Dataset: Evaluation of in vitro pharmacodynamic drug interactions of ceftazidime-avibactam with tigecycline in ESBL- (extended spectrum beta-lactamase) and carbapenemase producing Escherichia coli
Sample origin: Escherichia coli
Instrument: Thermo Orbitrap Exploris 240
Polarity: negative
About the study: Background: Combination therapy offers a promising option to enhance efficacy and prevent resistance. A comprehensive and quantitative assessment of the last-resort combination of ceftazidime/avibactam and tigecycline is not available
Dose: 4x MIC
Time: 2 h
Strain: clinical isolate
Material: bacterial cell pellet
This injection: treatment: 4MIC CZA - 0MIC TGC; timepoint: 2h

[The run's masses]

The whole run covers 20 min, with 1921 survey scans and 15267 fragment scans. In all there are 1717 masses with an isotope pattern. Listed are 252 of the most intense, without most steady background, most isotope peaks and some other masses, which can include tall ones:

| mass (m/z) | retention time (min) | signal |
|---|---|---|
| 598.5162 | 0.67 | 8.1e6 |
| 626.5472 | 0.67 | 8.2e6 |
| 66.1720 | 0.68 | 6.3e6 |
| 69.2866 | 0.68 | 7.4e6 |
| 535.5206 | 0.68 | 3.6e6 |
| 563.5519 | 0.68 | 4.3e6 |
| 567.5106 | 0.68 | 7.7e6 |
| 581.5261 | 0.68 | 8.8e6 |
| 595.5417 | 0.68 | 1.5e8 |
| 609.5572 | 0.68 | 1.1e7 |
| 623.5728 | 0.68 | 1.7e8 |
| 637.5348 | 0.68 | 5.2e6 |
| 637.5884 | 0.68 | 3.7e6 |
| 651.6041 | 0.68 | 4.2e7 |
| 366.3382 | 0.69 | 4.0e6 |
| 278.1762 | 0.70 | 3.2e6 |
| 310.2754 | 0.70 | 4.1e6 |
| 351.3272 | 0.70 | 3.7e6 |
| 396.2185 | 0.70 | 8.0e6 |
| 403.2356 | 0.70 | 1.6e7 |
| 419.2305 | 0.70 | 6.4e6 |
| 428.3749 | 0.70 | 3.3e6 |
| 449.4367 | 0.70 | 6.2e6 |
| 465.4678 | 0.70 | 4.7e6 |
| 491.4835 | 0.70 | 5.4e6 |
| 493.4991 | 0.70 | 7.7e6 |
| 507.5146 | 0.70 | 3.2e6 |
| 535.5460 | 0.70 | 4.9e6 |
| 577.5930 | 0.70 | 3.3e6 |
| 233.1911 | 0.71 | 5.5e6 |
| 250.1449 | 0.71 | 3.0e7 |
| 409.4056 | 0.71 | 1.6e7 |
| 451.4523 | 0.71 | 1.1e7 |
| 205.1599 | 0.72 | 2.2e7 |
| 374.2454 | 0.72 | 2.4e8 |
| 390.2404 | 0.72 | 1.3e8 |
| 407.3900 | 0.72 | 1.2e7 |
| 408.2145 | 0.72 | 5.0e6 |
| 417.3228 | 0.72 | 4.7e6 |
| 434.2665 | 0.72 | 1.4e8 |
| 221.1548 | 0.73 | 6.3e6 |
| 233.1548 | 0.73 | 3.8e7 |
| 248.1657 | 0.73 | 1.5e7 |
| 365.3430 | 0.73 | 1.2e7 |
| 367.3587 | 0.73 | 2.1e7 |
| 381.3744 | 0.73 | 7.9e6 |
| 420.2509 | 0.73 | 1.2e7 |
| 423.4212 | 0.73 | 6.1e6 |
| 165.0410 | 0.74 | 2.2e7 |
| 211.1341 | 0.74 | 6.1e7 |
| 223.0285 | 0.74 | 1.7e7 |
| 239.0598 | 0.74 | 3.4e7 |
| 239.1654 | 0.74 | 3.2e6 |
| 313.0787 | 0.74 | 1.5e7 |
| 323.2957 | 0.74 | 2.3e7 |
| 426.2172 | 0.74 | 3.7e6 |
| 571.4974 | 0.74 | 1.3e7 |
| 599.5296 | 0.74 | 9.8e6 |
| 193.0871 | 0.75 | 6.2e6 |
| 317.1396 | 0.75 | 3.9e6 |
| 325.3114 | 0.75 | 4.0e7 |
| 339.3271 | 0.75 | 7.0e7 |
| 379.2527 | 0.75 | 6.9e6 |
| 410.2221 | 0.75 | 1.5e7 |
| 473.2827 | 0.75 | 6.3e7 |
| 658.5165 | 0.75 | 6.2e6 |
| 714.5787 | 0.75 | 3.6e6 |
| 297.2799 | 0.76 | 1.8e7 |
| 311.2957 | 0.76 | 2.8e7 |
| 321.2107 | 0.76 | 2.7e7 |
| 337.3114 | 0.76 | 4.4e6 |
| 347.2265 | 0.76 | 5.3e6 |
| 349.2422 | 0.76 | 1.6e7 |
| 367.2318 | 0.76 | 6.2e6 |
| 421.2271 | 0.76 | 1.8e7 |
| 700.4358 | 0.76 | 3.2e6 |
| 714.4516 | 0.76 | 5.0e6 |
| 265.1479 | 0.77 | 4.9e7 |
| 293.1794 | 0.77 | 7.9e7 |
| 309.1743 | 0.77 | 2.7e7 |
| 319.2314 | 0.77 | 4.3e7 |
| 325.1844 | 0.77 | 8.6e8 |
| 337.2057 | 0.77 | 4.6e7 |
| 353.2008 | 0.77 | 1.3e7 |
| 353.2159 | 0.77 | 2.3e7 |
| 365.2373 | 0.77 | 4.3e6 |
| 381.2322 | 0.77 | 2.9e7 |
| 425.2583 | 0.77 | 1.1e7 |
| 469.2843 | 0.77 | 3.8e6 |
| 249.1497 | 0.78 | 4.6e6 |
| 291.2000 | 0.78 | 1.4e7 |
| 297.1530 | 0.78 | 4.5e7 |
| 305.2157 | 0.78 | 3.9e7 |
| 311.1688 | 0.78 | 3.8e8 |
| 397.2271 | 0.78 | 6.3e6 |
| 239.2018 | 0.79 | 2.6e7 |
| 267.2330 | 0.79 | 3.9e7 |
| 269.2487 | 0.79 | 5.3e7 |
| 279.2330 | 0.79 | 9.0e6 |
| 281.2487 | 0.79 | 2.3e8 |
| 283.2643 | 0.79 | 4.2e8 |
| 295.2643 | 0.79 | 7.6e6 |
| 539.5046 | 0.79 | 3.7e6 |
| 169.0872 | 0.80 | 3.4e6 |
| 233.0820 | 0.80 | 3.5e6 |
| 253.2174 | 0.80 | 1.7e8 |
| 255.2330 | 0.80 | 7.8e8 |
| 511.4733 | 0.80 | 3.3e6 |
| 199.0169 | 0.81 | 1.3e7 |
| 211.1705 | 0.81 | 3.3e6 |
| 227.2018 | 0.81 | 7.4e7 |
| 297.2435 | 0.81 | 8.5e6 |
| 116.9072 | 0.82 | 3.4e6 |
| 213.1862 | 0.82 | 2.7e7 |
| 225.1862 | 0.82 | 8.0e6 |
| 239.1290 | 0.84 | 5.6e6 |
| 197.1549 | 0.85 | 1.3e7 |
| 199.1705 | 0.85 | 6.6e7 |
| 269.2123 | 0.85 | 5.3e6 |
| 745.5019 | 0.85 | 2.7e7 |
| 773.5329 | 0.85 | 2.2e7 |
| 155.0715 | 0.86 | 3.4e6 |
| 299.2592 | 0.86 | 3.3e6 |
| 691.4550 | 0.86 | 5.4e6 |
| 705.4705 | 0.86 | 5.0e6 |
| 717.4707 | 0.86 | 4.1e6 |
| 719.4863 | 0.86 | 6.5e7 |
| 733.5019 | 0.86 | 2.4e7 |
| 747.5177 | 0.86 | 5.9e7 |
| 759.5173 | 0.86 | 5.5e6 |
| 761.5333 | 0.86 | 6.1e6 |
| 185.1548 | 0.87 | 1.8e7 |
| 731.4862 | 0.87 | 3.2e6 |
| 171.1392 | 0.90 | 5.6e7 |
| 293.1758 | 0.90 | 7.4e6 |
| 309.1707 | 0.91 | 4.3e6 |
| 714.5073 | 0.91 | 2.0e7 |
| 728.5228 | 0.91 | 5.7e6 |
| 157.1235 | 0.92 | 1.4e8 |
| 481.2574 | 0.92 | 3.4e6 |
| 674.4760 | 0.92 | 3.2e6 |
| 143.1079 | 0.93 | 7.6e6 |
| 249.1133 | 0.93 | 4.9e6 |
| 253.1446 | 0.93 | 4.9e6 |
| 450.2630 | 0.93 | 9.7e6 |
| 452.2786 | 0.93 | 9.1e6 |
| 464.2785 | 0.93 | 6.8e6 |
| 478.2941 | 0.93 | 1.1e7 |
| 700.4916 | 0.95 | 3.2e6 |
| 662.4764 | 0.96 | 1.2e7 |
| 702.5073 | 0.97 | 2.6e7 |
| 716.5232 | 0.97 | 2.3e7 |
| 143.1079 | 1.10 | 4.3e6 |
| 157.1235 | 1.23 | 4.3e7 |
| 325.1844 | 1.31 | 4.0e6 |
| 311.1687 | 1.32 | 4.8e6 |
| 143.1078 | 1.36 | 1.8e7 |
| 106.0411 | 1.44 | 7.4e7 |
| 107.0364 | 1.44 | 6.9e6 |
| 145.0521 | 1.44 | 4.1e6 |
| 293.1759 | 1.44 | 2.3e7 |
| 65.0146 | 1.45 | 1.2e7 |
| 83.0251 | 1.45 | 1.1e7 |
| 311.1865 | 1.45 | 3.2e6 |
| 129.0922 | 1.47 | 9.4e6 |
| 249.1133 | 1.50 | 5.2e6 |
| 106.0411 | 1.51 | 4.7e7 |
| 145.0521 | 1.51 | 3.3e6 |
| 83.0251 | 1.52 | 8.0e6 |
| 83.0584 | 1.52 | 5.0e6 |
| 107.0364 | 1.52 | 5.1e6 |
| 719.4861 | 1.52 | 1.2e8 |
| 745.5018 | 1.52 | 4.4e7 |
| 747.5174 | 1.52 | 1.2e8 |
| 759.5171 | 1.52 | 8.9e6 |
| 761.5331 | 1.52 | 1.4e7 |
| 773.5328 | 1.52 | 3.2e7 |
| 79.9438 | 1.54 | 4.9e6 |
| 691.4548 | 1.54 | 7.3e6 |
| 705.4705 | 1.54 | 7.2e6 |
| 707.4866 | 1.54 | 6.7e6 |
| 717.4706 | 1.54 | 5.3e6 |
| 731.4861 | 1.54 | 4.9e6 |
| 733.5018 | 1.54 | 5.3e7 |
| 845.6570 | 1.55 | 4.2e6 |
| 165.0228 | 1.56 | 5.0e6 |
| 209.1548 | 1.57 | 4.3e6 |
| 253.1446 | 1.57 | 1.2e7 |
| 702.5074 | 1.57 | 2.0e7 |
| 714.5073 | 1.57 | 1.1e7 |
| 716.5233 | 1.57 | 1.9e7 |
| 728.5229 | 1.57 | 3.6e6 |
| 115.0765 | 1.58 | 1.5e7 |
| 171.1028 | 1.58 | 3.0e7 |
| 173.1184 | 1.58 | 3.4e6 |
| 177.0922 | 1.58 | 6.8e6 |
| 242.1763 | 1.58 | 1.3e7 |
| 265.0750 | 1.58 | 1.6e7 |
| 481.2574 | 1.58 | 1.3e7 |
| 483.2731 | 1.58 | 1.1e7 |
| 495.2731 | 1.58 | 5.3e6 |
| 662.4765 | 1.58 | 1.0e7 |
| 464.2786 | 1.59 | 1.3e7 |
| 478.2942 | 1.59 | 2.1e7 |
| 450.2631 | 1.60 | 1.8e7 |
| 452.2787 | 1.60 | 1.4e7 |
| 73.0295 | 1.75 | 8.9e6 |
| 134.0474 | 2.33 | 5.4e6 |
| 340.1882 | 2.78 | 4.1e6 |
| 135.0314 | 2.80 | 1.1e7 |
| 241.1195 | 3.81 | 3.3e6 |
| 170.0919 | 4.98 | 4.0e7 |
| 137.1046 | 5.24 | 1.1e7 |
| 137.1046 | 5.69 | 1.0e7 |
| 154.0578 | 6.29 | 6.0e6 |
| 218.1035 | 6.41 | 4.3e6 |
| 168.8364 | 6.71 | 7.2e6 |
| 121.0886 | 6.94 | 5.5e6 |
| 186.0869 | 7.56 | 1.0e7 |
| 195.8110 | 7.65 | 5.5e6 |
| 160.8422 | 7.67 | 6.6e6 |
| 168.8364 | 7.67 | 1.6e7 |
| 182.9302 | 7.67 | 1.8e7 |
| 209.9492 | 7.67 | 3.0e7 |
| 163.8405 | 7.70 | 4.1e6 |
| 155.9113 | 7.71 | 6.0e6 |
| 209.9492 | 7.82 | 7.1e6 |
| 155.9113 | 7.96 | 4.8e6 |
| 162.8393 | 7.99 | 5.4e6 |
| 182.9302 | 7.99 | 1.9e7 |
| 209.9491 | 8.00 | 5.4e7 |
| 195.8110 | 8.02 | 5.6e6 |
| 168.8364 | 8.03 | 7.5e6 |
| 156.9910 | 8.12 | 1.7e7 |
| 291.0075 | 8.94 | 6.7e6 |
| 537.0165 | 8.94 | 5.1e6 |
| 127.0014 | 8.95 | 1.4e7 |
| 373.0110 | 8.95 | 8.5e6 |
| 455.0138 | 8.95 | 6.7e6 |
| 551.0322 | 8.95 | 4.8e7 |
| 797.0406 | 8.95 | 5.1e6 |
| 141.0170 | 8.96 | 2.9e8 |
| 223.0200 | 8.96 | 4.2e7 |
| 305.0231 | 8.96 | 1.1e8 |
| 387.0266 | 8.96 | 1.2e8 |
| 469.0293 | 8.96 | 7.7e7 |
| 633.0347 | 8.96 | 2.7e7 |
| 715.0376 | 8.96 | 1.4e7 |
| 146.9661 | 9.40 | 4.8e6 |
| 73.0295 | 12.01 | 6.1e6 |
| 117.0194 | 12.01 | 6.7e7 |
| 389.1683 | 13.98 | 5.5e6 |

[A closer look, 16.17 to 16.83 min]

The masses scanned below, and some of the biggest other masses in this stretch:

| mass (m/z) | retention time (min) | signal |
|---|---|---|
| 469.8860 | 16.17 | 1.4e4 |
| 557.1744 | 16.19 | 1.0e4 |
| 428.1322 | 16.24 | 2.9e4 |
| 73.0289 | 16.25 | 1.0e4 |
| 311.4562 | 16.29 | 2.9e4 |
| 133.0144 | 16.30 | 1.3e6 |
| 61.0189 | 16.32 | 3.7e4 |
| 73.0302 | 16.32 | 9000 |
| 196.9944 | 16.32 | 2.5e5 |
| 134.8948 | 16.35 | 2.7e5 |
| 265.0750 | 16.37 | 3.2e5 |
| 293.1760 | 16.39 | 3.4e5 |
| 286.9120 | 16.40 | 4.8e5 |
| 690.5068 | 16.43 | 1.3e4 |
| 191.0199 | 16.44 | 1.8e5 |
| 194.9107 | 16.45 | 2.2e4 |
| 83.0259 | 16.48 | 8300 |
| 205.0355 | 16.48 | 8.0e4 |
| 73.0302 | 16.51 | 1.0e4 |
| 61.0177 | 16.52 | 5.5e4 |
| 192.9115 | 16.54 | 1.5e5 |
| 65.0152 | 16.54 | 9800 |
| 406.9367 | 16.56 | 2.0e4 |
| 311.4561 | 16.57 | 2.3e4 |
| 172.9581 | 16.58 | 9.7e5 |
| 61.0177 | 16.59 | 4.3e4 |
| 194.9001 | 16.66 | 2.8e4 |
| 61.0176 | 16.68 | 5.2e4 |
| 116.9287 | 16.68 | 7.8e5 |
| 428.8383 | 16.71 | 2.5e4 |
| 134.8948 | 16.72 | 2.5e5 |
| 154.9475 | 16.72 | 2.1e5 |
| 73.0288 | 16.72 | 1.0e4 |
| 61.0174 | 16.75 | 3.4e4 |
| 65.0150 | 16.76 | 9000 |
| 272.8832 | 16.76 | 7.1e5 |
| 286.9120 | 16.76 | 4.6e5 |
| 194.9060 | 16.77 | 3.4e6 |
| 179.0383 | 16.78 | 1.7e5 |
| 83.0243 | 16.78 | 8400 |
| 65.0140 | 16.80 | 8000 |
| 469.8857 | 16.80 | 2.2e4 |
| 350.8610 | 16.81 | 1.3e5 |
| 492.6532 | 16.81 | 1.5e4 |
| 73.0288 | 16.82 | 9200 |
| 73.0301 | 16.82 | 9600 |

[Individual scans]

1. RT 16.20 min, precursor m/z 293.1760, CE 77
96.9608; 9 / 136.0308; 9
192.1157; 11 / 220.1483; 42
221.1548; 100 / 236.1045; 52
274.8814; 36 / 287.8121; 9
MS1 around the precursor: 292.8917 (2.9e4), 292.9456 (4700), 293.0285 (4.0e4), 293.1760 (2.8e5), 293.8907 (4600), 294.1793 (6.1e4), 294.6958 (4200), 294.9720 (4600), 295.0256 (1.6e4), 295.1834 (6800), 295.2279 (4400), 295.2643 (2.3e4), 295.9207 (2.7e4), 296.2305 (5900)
The ion is C17H25O4-. A better scan would help confirm this. Estimated probability 0.98.
Assigned peaks: 192.1157: C12H16O2-•; 221.1548: C14H21O2- (loss of C3H4O2); 236.1045: C13H16O4-•

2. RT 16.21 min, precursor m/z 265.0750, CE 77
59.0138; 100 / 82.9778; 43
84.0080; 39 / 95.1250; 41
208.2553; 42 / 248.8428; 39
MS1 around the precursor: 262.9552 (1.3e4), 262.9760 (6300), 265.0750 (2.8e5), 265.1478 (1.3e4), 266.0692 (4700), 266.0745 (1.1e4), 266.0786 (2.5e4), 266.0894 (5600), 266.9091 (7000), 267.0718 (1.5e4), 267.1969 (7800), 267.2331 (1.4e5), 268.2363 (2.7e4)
Ion formula probably C10H17O6S-. A better scan would help confirm this. Much of the strong signal is not assigned to this ion.

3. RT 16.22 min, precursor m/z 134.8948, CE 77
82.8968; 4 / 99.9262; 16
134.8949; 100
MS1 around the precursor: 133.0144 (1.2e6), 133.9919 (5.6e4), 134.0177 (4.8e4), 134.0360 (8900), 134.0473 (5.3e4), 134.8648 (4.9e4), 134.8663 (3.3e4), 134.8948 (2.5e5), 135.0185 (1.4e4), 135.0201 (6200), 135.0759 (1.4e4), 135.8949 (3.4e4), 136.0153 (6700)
Reads as inorganic or metal-containing ion. A better scan would help confirm this. Estimated probability 0.78.

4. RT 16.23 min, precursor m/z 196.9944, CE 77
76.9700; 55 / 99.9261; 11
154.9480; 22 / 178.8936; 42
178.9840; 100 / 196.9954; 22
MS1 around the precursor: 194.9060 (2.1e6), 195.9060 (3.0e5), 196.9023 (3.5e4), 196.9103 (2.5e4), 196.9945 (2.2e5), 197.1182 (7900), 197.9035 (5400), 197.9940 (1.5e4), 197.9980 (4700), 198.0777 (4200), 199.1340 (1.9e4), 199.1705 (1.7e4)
Reads as inorganic or metal-containing ion. Estimated probability 0.80.

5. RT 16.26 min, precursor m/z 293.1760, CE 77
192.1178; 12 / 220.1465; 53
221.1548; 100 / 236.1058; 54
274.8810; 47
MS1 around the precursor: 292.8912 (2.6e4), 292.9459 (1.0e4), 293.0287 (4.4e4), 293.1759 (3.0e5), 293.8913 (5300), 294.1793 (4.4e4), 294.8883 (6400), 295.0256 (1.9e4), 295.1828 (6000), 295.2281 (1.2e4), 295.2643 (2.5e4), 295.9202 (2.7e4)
Tentative formulas, best first: C17H25O4-, score 0.86. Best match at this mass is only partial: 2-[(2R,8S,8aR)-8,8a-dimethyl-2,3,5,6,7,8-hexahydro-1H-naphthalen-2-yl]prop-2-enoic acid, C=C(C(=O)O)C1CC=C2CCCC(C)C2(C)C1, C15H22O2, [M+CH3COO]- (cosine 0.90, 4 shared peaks).

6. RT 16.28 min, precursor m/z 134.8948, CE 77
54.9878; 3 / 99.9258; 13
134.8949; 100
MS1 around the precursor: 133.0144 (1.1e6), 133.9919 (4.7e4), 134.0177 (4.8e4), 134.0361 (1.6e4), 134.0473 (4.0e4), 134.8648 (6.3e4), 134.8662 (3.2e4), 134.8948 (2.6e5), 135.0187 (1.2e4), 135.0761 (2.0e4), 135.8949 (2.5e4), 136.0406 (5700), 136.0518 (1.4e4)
Reads as inorganic or metal-containing ion. A better scan would help confirm this. Estimated probability 0.78.

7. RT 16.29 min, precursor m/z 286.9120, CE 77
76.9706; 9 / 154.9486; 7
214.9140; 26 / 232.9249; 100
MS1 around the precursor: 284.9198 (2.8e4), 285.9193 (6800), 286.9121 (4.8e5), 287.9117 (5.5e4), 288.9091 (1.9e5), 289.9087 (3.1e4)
Reads as inorganic or metal-containing ion. A better scan would help confirm this. Estimated probability 0.78.

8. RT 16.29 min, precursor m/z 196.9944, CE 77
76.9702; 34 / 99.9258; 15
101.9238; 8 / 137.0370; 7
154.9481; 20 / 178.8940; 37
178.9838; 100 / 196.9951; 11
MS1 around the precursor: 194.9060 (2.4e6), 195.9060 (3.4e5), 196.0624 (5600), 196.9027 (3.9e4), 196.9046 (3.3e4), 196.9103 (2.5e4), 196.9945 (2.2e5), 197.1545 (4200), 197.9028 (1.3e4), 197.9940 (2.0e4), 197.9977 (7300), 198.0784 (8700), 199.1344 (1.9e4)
Reads as inorganic or metal-containing ion. Estimated probability 0.80.

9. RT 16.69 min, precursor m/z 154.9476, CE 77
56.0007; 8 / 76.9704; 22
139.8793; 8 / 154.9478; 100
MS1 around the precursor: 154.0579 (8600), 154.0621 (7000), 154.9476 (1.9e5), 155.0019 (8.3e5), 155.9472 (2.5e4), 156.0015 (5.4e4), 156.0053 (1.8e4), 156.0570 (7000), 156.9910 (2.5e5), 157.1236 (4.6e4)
Ion formula probably C2H3O4S2-. Estimated probability 0.89. The spectrum may be mixed.
Assigned peaks: 76.9704: CHO2S- (loss of CH2O2S); 154.9478: C2H3O4S2- (precursor)

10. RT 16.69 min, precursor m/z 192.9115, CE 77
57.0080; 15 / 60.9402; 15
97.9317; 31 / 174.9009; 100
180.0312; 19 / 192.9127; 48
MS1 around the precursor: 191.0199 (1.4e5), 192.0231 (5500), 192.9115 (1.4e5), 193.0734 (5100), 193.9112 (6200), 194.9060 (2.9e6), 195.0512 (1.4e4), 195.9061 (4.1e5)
Reads as inorganic or metal-containing ion. Estimated probability 0.65.

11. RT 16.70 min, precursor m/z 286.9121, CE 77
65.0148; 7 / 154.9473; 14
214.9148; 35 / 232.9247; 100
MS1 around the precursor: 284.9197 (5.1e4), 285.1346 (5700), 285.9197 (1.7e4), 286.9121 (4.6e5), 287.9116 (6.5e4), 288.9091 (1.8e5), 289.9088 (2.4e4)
Reads as inorganic or metal-containing ion. A better scan would help confirm this. Estimated probability 0.78.

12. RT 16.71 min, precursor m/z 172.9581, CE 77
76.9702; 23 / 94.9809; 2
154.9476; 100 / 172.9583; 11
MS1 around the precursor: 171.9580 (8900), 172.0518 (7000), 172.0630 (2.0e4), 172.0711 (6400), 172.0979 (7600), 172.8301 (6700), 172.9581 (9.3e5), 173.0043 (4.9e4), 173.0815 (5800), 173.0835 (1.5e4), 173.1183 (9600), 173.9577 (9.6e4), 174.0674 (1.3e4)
Reads as inorganic or metal-containing ion. Estimated probability 0.80.

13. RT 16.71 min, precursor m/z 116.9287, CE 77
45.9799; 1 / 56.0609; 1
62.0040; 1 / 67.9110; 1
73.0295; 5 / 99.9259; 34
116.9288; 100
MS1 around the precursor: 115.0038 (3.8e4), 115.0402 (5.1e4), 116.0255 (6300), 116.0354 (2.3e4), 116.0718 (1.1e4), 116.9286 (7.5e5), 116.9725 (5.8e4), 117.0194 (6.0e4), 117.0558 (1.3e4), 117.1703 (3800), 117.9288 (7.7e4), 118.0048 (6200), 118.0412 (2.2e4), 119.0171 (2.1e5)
Reads as inorganic or metal-containing ion. Estimated probability 0.65.

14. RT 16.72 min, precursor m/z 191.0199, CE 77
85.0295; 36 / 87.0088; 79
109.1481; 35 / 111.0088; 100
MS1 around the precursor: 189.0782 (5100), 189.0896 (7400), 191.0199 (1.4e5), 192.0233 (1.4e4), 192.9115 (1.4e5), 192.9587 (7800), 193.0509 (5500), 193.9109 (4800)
[M-H]- of C6H8O7; a weak lead is Citric acid, O=C(O)CC(O)(CC(=O)O)C(=O)O or something close to it. Estimated probability 0.64.
Assigned peaks: 85.0295: C4H5O2-; 87.0088: C3H3O3-; 111.0088: C5H3O3- (loss of CH4O4)
Chance of each structure for C6H8O7 [M-H]-: Citric acid, O=C(O)CC(O)(CC(=O)O)C(=O)O, p=0.49; 2-(dioxiran-3-ylmethyl)-2-hydroxybutanedioic acid, O=C(O)CC(O)(CC1OO1)C(=O)O, p=0.09; 2-(1-hydroperoxyethenyl)-2-hydroxybutanedioic acid, C=C(OO)C(O)(CC(=O)O)C(=O)O, p=0.03; none of these, p=0.39

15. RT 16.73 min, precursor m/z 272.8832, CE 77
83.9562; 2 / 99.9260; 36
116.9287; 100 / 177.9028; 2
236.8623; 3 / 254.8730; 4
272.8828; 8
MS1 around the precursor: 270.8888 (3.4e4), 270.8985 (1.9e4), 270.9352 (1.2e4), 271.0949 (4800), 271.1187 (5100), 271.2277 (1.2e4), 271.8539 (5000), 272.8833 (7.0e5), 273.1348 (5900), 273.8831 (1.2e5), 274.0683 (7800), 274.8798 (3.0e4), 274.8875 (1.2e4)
Reads as inorganic or metal-containing ion. A better scan would help confirm this. Estimated probability 0.78.

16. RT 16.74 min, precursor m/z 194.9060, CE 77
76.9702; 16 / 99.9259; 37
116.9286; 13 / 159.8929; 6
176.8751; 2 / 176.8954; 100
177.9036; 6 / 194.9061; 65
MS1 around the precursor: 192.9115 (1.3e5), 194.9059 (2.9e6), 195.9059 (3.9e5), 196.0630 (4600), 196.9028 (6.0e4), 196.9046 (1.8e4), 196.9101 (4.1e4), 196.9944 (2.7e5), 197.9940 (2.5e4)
Reads as inorganic or metal-containing ion. Estimated probability 0.80.

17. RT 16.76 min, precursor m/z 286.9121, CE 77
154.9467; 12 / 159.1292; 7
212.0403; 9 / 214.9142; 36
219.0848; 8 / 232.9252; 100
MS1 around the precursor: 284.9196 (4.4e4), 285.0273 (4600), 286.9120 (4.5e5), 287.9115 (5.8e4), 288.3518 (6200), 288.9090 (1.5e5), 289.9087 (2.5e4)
Reads as inorganic or metal-containing ion. A better scan would help confirm this. Estimated probability 0.78.

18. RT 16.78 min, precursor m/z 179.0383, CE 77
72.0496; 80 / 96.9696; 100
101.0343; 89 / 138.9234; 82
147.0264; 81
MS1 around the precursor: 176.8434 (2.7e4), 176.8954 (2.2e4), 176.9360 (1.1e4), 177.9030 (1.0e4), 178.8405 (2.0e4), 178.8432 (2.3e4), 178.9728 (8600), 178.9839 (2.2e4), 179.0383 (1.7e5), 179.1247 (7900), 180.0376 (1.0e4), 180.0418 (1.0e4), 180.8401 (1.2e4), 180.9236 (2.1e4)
Ion formula probably C6H11O4S-. A better scan would help confirm this. Much of the strong signal is not assigned to this ion.

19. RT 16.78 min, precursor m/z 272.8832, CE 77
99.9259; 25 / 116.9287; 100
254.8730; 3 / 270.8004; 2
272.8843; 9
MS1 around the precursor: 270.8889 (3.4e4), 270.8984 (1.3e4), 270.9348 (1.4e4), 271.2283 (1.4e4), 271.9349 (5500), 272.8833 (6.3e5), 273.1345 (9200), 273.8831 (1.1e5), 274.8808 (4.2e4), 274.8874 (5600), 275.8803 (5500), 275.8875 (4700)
Reads as inorganic or metal-containing ion. A better scan would help confirm this. Estimated probability 0.78.

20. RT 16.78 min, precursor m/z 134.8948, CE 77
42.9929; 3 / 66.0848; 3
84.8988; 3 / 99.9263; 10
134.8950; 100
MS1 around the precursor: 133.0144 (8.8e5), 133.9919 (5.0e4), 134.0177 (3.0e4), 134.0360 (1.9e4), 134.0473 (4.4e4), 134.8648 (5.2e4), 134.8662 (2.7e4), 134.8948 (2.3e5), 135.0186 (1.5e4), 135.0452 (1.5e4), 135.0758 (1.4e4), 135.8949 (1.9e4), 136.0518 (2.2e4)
Reads as inorganic or metal-containing ion. A better scan would help confirm this. Estimated probability 0.78.

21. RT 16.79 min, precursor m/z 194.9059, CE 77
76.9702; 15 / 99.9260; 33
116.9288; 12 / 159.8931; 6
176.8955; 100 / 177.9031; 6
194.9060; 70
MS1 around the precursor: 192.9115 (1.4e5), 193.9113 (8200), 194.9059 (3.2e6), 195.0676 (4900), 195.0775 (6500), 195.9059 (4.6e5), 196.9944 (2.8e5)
Reads as inorganic or metal-containing ion. Estimated probability 0.80.

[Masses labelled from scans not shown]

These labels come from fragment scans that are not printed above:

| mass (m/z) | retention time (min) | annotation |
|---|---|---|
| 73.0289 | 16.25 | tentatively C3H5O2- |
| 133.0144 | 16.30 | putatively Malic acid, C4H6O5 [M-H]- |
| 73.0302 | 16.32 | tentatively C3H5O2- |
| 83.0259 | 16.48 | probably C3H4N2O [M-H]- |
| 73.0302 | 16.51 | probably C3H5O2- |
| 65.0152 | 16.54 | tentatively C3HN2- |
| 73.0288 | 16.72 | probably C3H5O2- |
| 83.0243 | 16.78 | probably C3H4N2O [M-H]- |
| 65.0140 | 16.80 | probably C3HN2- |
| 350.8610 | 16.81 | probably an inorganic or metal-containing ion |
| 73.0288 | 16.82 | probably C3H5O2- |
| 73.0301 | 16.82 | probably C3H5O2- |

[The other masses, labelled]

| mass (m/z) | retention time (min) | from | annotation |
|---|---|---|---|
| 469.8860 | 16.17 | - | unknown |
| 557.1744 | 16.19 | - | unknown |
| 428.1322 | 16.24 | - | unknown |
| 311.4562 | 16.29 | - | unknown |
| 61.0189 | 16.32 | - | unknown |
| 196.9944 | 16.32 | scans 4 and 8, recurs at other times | probably an inorganic or metal-containing ion (perhaps background, or a peak's tail) |
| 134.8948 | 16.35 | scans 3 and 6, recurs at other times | probably an inorganic or metal-containing ion (perhaps background, or a peak's tail) |
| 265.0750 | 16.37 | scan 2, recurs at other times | tentatively C10H17O6S- (the spectrum may be mixed) (perhaps background, or a peak's tail) |
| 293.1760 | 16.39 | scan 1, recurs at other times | probably C17H25O4- (perhaps background, or a peak's tail) |
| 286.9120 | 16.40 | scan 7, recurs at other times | probably an inorganic or metal-containing ion (perhaps background, or a peak's tail) |
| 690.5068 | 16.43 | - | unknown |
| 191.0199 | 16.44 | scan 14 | tentatively Citric acid or an isomer, C6H8O7 [M-H]- |
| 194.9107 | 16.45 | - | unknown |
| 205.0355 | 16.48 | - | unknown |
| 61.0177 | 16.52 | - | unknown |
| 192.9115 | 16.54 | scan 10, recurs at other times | probably an inorganic or metal-containing ion (perhaps background, or a peak's tail) |
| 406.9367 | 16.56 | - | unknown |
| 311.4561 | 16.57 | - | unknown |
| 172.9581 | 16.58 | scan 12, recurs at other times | probably an inorganic or metal-containing ion (perhaps background, or a peak's tail) |
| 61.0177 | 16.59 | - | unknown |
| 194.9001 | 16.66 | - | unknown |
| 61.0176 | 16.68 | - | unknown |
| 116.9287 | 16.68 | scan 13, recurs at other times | probably an inorganic or metal-containing ion (perhaps background, or a peak's tail) |
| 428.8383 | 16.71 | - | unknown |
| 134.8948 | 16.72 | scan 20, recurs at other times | probably an inorganic or metal-containing ion (perhaps background, or a peak's tail) |
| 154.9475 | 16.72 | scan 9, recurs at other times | tentatively C2H3O4S2- (the spectrum may be mixed) (perhaps background, or a peak's tail) |
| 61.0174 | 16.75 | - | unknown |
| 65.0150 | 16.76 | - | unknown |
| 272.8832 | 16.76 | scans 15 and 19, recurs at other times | probably an inorganic or metal-containing ion (perhaps background, or a peak's tail) |
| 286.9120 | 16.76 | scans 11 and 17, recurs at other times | probably an inorganic or metal-containing ion (perhaps background, or a peak's tail) |
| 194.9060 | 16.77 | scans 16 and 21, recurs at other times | probably an inorganic or metal-containing ion (perhaps background, or a peak's tail) |
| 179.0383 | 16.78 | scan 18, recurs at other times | tentatively C6H11O4S- (the spectrum may be mixed) (perhaps background, or a peak's tail) |
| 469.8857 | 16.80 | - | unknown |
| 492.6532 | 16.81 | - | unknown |